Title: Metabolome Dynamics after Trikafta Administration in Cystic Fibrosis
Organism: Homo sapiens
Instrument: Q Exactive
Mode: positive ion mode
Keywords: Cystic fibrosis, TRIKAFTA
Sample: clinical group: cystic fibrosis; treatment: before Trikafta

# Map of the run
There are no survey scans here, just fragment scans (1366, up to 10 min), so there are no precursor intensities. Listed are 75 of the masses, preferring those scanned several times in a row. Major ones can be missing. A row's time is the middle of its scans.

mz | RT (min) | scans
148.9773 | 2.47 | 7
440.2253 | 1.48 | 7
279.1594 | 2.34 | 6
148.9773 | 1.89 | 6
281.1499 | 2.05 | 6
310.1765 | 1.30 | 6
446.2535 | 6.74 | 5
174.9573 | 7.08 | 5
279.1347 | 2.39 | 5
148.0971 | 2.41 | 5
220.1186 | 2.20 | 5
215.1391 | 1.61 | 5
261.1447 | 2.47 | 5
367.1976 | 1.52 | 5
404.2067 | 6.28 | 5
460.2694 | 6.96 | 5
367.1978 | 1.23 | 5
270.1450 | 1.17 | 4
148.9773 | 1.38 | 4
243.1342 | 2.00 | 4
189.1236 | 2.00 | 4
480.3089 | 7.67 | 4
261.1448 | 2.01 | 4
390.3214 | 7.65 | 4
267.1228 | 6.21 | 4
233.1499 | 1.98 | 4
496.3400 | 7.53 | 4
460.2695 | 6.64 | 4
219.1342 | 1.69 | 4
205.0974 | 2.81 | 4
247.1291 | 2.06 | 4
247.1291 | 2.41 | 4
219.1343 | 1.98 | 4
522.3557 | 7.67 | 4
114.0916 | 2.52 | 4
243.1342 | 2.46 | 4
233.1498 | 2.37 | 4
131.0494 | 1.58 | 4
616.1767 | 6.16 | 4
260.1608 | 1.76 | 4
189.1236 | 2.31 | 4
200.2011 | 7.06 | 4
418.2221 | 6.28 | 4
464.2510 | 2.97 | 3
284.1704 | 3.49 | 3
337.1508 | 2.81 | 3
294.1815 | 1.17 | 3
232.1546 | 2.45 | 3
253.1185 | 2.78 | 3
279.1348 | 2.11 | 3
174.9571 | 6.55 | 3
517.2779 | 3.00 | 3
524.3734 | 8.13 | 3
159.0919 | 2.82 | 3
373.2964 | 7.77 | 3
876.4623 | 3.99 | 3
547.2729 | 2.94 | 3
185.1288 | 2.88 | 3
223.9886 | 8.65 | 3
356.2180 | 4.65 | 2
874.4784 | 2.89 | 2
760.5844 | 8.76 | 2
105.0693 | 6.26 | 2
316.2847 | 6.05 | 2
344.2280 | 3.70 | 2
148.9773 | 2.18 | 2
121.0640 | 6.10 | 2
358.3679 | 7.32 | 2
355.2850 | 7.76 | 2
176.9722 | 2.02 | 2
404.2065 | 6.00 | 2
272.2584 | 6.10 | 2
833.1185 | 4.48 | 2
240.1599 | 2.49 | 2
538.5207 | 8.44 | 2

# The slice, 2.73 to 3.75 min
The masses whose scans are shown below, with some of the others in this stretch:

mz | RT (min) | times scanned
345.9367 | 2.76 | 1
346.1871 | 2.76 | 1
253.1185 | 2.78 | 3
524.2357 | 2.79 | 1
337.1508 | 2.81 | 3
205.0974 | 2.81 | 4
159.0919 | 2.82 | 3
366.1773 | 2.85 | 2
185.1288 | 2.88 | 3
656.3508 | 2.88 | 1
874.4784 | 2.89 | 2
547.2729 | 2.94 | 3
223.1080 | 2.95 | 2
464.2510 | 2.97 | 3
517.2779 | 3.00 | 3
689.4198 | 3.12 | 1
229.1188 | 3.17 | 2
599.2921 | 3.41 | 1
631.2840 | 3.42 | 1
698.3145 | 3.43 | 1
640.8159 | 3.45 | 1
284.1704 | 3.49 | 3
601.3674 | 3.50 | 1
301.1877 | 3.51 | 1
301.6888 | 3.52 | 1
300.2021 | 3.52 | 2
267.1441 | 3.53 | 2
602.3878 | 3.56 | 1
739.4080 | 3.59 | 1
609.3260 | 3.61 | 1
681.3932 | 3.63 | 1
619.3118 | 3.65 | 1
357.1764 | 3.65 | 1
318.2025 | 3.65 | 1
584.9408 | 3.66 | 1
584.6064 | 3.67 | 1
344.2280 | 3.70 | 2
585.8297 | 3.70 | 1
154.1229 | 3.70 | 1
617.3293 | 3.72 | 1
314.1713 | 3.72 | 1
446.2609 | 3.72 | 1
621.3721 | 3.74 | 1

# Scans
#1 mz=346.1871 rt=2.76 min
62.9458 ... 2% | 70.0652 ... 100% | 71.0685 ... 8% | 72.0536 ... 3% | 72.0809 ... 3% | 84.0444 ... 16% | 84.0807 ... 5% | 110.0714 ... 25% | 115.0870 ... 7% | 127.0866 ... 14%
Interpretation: By mass alone: 127.0866 C6H11N2O+, 115.0870 C5H11N2O+, 110.0714 C5H8N3+, 84.0444 C4H6NO+, 70.0652 C4H8N+. Commonly read as 110.0714 (histidine immonium), 84.0444 (glutamate or glutamine fragment), 70.0652 (proline immonium), though other structures fit. Candidate ion formulas, none certain: C17H24N5O3+, score 0.47; C16H28NO7+, score 0.10.

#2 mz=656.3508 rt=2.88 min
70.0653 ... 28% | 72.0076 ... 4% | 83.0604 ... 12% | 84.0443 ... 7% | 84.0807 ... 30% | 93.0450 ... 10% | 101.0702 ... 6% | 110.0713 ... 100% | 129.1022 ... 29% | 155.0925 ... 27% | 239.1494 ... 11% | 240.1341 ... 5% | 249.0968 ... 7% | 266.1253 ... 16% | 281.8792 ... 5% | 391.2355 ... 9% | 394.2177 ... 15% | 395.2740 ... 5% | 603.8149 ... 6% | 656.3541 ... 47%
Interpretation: Likely formula C31H45N9O7 ([M+H]+, ion C31H46N9O7+).
Fragment ions:
  70.0653: C4H8N+
  83.0604: C4H7N2+
  84.0443: C4H6NO+
  84.0807: C5H10N+
  93.0450: C5H5N2+
  101.0702: C4H9N2O+
  110.0713: C5H8N3+
  129.1022: C6H13N2O+
  155.0925: C6H11N4O+
  240.1341: C11H18N3O3+
  249.0968: C10H17O7+
  266.1253: C11H16N5O3+
  656.3541: precursor

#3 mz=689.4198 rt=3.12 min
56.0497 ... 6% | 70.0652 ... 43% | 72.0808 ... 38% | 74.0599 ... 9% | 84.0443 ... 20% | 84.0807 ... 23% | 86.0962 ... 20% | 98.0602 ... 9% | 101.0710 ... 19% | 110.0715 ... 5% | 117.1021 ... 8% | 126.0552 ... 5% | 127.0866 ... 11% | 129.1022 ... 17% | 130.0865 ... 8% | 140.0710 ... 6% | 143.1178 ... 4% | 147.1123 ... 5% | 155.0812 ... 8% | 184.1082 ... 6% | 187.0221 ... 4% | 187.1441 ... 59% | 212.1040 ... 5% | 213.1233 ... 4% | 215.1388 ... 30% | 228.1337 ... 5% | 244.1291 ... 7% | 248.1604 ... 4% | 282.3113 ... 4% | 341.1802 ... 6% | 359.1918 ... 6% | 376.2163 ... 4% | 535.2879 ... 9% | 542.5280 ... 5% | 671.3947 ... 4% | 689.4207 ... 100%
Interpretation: Ion formula probably C30H57N8O10+. This ion alone may not settle the call.
Fragment ions:
  56.0497: C3H6N+
  70.0652: C4H8N+
  72.0808: C4H10N+
  74.0599: C3H8NO+
  84.0443: C4H6NO+
  84.0807: C5H10N+
  86.0962: C5H12N+
  98.0602: C5H8NO+
  101.0710: C4H9N2O+
  110.0715: C5H8N3+
  117.1021: C5H13N2O+
  126.0552: C6H8NO2+
  127.0866: C6H11N2O+
  129.1022: C6H13N2O+
  130.0865: C6H12NO2+
  140.0710: C7H10NO2+
  143.1178: C7H15N2O+
  147.1123: C6H15N2O2+
  155.0812: C7H11N2O2+
  184.1082: C8H14N3O2+
  187.1441: C9H19N2O2+
  213.1233: C10H17N2O3+
  215.1388: C10H19N2O3+
  228.1337: C10H18N3O3+
  244.1291: C10H18N3O4+
  248.1604: C10H22N3O4+
  341.1802: C14H29O9+
  376.2163: C10H30N7O8+
  535.2879: C27H41N3O8+•
  689.4207: precursor

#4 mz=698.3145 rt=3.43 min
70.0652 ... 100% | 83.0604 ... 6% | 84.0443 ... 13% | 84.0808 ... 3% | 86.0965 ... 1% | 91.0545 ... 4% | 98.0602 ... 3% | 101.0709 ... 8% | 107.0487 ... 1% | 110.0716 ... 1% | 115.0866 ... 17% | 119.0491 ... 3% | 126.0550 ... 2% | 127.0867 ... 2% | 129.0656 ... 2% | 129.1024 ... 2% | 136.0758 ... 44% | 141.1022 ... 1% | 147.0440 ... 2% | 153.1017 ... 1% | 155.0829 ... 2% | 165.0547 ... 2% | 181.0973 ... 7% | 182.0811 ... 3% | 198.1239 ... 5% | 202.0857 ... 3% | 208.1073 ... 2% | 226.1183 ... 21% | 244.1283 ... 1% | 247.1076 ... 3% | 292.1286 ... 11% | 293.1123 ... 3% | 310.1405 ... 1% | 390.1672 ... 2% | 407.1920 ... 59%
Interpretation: Likely formula C33H43N7O10 ([M+H]+, ion C33H44N7O10+). Likely class: Polypeptides.
Structure candidates for C33H43N7O10 [M+H]+, most likely first:
  NC(=O)CCC(NC(=O)C1CCCN1C(=O)C(CCC(N)=O)NC(=O)C(N)Cc1ccc(O)cc1)C(=O)NC(Cc1ccc(O)cc1)C(=O)O (in silico) 0.17
  something else 0.83
Fragment ions:
  70.0652: C4H8N+
  83.0604: C4H7N2+
  84.0443: C4H6NO+
  101.0709: C4H9N2O+
  115.0866: C5H11N2O+
  136.0758: C8H10NO+
  181.0973: C9H13N2O2+
  198.1239: C9H16N3O2+
  226.1183: C10H16N3O3+
  292.1286: C14H18N3O4+

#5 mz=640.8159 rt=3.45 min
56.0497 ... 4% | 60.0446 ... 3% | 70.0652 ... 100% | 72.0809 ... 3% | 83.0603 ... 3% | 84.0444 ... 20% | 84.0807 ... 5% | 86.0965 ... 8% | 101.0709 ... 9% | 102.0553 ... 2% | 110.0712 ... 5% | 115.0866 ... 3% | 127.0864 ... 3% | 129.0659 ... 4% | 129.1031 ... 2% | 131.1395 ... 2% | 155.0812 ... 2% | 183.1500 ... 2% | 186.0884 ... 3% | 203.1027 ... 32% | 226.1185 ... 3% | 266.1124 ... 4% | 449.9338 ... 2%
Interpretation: By mass alone: 101.0709 C4H9N2O+, 86.0965 C5H12N+, 84.0807 C5H10N+, 84.0444 C4H6NO+, 70.0652 C4H8N+. Commonly read as 84.0444 (glutamate or glutamine fragment), 70.0652 (proline immonium), though other structures fit.

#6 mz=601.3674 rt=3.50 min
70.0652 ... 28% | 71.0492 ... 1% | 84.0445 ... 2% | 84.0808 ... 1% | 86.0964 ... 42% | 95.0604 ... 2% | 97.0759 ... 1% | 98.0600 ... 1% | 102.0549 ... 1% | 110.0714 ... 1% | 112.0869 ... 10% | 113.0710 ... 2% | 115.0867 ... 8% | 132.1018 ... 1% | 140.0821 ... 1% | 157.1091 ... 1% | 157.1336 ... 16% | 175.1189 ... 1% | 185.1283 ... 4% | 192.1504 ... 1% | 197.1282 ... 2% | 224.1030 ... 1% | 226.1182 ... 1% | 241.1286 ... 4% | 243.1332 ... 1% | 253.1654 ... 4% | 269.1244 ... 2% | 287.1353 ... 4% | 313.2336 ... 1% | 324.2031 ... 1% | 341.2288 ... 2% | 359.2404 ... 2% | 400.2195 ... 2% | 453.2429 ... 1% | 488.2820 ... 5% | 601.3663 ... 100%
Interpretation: Likely formula C26H48N8O8 ([M+H]+, ion C26H49N8O8+).
Fragment ions:
  70.0652: C4H8N+
  84.0445: C4H6NO+
  86.0964: C5H12N+
  112.0869: C5H10N3+
  113.0710: C5H9N2O+
  115.0867: C5H11N2O+
  157.1336: C8H17N2O+
  185.1283: C9H17N2O2+
  197.1282: C10H17N2O2+
  269.1244: C11H17N4O4+
  359.2404: C15H31N6O4+
  400.2195: C17H30N5O6+
  488.2820: C20H38N7O7+ (loss of C6H11NO)
  601.3663: precursor

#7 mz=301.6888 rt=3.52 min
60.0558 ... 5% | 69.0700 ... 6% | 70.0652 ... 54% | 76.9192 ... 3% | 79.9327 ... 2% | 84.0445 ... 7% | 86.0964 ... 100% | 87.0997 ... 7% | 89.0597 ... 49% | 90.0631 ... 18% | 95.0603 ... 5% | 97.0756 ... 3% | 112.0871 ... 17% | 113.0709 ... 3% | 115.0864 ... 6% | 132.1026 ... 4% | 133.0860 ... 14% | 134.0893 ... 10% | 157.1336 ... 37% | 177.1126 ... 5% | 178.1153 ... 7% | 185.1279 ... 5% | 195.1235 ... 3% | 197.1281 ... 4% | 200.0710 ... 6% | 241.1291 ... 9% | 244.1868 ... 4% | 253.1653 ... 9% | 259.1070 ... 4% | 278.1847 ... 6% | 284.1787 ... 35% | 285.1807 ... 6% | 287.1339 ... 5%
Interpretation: By mass alone: 95.0603 C5H7N2+, 89.0597 C4H9O2+, 86.0964 C5H12N+, 84.0445 C4H6NO+, 70.0652 C4H8N+, 69.0700 C5H9+. Commonly read as 89.0597 (polyethylene glycol unit), 86.0964 (leucine or isoleucine immonium), 70.0652 (proline immonium), though other structures fit.

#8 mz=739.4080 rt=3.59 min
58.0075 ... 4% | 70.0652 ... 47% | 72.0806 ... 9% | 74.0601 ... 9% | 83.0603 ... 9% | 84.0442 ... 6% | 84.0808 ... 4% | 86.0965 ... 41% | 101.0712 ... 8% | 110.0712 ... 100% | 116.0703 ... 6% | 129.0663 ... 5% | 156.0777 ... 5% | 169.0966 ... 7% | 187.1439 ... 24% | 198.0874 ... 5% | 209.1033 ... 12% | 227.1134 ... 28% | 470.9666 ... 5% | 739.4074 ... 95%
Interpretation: By mass alone: 116.0703 C5H10NO2+, 110.0712 C5H8N3+, 101.0712 C4H9N2O+, 86.0965 C5H12N+, 84.0442 C4H6NO+, 83.0603 C4H7N2+, 74.0601 C3H8NO+, 72.0806 C4H10N+, 70.0652 C4H8N+. Commonly read as 110.0712 (histidine immonium), 86.0965 (leucine or isoleucine immonium), 70.0652 (proline immonium), though other structures fit.

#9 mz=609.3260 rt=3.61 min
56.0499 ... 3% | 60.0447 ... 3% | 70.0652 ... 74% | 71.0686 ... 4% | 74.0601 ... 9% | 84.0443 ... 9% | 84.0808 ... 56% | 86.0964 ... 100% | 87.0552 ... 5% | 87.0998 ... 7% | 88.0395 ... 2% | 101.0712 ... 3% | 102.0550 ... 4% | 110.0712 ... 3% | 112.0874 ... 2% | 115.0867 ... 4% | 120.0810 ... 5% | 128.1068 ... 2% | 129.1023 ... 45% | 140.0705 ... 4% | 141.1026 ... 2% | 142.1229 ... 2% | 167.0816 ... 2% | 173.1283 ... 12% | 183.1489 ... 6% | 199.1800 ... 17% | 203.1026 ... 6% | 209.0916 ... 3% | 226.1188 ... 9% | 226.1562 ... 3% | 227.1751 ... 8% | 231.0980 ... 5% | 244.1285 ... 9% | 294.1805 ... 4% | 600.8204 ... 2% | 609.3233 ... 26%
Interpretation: Ion formula C28H45N6O9+; adduct and structure open.
Fragment ions:
  70.0652: C4H8N+
  74.0601: C3H8NO+
  84.0443: C4H6NO+
  84.0808: C5H10N+
  86.0964: C5H12N+
  87.0552: C3H7N2O+
  120.0810: C8H10N+
  129.1023: C6H13N2O+
  140.0705: C7H10NO2+
  173.1283: C8H17N2O2+
  183.1489: C10H19N2O+
  199.1800: C11H23N2O+
  203.1026: C8H15N2O4+
  226.1188: C10H16N3O3+
  227.1751: C12H23N2O2+
  244.1285: C10H18N3O4+
  294.1805: C15H24N3O3+
  609.3233: precursor

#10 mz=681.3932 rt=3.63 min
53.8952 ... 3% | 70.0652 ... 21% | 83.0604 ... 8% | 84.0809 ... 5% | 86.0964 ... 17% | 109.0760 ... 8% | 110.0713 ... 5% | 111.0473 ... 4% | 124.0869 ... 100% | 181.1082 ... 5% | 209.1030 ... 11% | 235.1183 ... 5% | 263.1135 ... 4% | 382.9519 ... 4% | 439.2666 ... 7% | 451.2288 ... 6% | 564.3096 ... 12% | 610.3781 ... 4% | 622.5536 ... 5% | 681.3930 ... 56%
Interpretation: Likely formula C31H52N8O9 ([M+H]+, ion C31H53N8O9+). Likely class: Polypeptides.
Fragment ions:
  70.0652: C4H8N+
  83.0604: C4H7N2+
  84.0809: C5H10N+
  86.0964: C5H12N+
  109.0760: C6H9N2+
  110.0713: C5H8N3+
  124.0869: C6H10N3+
  181.1082: C8H13N4O+
  209.1030: C9H13N4O2+
  451.2288: C20H31N6O6+
  681.3930: precursor

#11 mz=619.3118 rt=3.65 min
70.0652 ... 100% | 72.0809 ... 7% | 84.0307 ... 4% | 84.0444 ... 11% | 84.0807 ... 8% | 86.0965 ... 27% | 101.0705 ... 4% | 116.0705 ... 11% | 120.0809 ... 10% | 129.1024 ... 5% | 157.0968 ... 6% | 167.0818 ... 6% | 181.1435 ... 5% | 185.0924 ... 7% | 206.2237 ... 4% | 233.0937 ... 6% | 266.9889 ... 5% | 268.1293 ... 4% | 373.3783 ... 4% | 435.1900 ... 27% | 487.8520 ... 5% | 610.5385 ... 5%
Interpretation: By mass alone: 167.0818 C8H11N2O2+, 157.0968 C7H13N2O2+, 120.0809 C8H10N+, 116.0705 C5H10NO2+, 86.0965 C5H12N+, 84.0807 C5H10N+, 84.0444 C4H6NO+, 72.0809 C4H10N+, 70.0652 C4H8N+. Commonly read as 86.0965 (leucine or isoleucine immonium), 70.0652 (proline immonium), though other structures fit.

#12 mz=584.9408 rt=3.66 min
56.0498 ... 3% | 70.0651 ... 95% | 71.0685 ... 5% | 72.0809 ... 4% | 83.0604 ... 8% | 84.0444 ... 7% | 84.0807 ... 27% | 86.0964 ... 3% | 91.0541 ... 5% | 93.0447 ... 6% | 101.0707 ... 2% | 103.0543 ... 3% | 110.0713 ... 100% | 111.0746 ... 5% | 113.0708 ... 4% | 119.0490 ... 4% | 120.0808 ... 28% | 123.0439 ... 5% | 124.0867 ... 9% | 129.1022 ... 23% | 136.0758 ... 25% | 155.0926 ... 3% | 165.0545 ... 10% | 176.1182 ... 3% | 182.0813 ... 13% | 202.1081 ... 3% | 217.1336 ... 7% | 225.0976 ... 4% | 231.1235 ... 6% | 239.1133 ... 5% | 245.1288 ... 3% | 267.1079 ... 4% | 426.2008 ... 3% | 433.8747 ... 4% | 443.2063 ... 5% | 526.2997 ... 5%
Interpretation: By mass alone: 136.0758 C8H10NO+, 129.1022 C6H13N2O+, 124.0867 C6H10N3+, 123.0439 C7H7O2+, 120.0808 C8H10N+, 110.0713 C5H8N3+, 93.0447 C5H5N2+, 91.0541 C7H7+, 84.0807 C5H10N+, 84.0444 C4H6NO+, 83.0604 C4H7N2+, 70.0651 C4H8N+. Commonly read as 136.0758 (tyrosine immonium), 120.0808 (phenylalanine immonium), 110.0713 (histidine immonium), though other structures fit.

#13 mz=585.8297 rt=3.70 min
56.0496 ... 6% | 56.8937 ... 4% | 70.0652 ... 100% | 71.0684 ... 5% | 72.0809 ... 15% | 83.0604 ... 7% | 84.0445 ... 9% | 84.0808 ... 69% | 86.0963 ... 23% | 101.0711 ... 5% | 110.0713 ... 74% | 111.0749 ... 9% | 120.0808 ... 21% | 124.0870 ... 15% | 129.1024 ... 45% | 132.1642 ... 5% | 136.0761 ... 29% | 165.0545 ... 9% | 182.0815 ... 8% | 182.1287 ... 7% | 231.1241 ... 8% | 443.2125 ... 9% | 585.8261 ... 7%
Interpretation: By mass alone: 136.0761 C8H10NO+, 129.1024 C6H13N2O+, 124.0870 C6H10N3+, 120.0808 C8H10N+, 110.0713 C5H8N3+, 101.0711 C4H9N2O+, 86.0963 C5H12N+, 84.0808 C5H10N+, 84.0445 C4H6NO+, 83.0604 C4H7N2+, 72.0809 C4H10N+, 70.0652 C4H8N+, 56.0496 C3H6N+. Commonly read as 136.0761 (tyrosine immonium), 120.0808 (phenylalanine immonium), 110.0713 (histidine immonium), though other structures fit.

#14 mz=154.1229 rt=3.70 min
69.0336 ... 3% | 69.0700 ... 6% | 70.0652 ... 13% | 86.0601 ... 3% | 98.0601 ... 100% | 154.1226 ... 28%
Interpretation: Ion formula C9H16NO+; adduct and structure open.
Fragment ions:
  69.0700: C5H9+ (loss of C4H7NO)
  70.0652: C4H8N+ (loss of C5H8O)
  98.0601: C5H8NO+ (loss of C4H8)
  154.1226: precursor

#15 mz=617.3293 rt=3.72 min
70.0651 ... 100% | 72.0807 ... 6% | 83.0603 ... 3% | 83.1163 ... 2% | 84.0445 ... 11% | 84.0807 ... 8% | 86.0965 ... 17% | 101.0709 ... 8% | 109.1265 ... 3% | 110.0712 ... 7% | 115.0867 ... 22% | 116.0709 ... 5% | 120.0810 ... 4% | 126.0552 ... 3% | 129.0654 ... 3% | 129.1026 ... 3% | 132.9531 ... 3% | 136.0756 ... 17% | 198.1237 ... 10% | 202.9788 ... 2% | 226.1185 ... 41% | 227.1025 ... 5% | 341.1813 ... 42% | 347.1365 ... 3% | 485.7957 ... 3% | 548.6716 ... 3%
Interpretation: Likely formula C30H44N6O8 ([M+H]+, ion C30H45N6O8+). Likely class: Polypeptides.
Fragment ions:
  70.0651: C4H8N+
  72.0807: C4H10N+
  84.0445: C4H6NO+
  84.0807: C5H10N+
  86.0965: C5H12N+
  101.0709: C4H9N2O+
  110.0712: C5H8N3+
  115.0867: C5H11N2O+
  116.0709: C5H10NO2+
  120.0810: C8H10N+
  136.0756: C8H10NO+
  198.1237: C9H16N3O2+
  226.1185: C10H16N3O3+
  227.1025: C10H15N2O4+
  341.1813: C15H25N4O5+

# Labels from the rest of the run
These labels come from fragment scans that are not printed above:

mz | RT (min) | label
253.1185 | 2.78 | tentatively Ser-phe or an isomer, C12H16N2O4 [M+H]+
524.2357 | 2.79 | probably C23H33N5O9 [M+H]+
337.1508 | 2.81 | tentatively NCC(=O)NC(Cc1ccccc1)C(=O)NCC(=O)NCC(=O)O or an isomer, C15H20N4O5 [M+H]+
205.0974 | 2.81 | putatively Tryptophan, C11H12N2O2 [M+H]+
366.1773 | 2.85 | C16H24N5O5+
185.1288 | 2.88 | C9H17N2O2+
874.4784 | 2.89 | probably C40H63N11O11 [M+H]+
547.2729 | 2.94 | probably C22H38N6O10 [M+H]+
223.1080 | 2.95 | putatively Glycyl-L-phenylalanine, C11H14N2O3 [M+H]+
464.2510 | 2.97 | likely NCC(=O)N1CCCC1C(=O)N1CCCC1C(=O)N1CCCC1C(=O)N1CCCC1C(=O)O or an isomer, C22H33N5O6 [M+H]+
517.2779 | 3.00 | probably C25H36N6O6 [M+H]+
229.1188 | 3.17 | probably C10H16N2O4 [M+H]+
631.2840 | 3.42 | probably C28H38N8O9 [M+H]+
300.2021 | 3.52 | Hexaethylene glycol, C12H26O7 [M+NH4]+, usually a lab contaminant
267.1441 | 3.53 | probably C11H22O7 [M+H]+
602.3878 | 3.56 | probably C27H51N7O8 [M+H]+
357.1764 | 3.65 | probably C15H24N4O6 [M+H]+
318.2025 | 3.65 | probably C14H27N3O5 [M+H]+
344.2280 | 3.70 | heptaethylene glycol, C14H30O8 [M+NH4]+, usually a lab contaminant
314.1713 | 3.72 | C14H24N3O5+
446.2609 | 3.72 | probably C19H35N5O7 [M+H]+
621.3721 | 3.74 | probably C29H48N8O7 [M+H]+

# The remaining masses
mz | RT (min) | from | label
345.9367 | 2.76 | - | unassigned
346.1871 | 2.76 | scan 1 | unassigned
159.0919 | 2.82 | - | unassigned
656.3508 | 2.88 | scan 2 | probably C31H45N9O7 [M+H]+
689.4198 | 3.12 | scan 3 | tentatively C30H57N8O10+
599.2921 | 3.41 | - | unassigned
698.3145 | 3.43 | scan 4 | probably C33H43N7O10 [M+H]+
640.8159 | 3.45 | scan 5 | unassigned
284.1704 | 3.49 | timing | probably [M+NH4]+ of the molecule that gives 267.1441 (C11H22O7)
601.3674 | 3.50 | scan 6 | probably C26H48N8O8 [M+H]+
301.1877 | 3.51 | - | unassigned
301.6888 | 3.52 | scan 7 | unassigned
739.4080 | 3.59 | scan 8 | unassigned
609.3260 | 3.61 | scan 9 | C28H45N6O9+
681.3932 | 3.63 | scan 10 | probably C31H52N8O9 [M+H]+
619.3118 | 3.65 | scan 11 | unassigned
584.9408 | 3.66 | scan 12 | unassigned
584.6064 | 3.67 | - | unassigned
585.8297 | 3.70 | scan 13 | unassigned
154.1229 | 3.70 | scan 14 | C9H16NO+
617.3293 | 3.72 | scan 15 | probably C30H44N6O8 [M+H]+

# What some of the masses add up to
- At 3.53 min, 2 masses probably come from one molecule, C11H22O7: 267.1441 [M+H]+ and 284.1704 [M+NH4]+.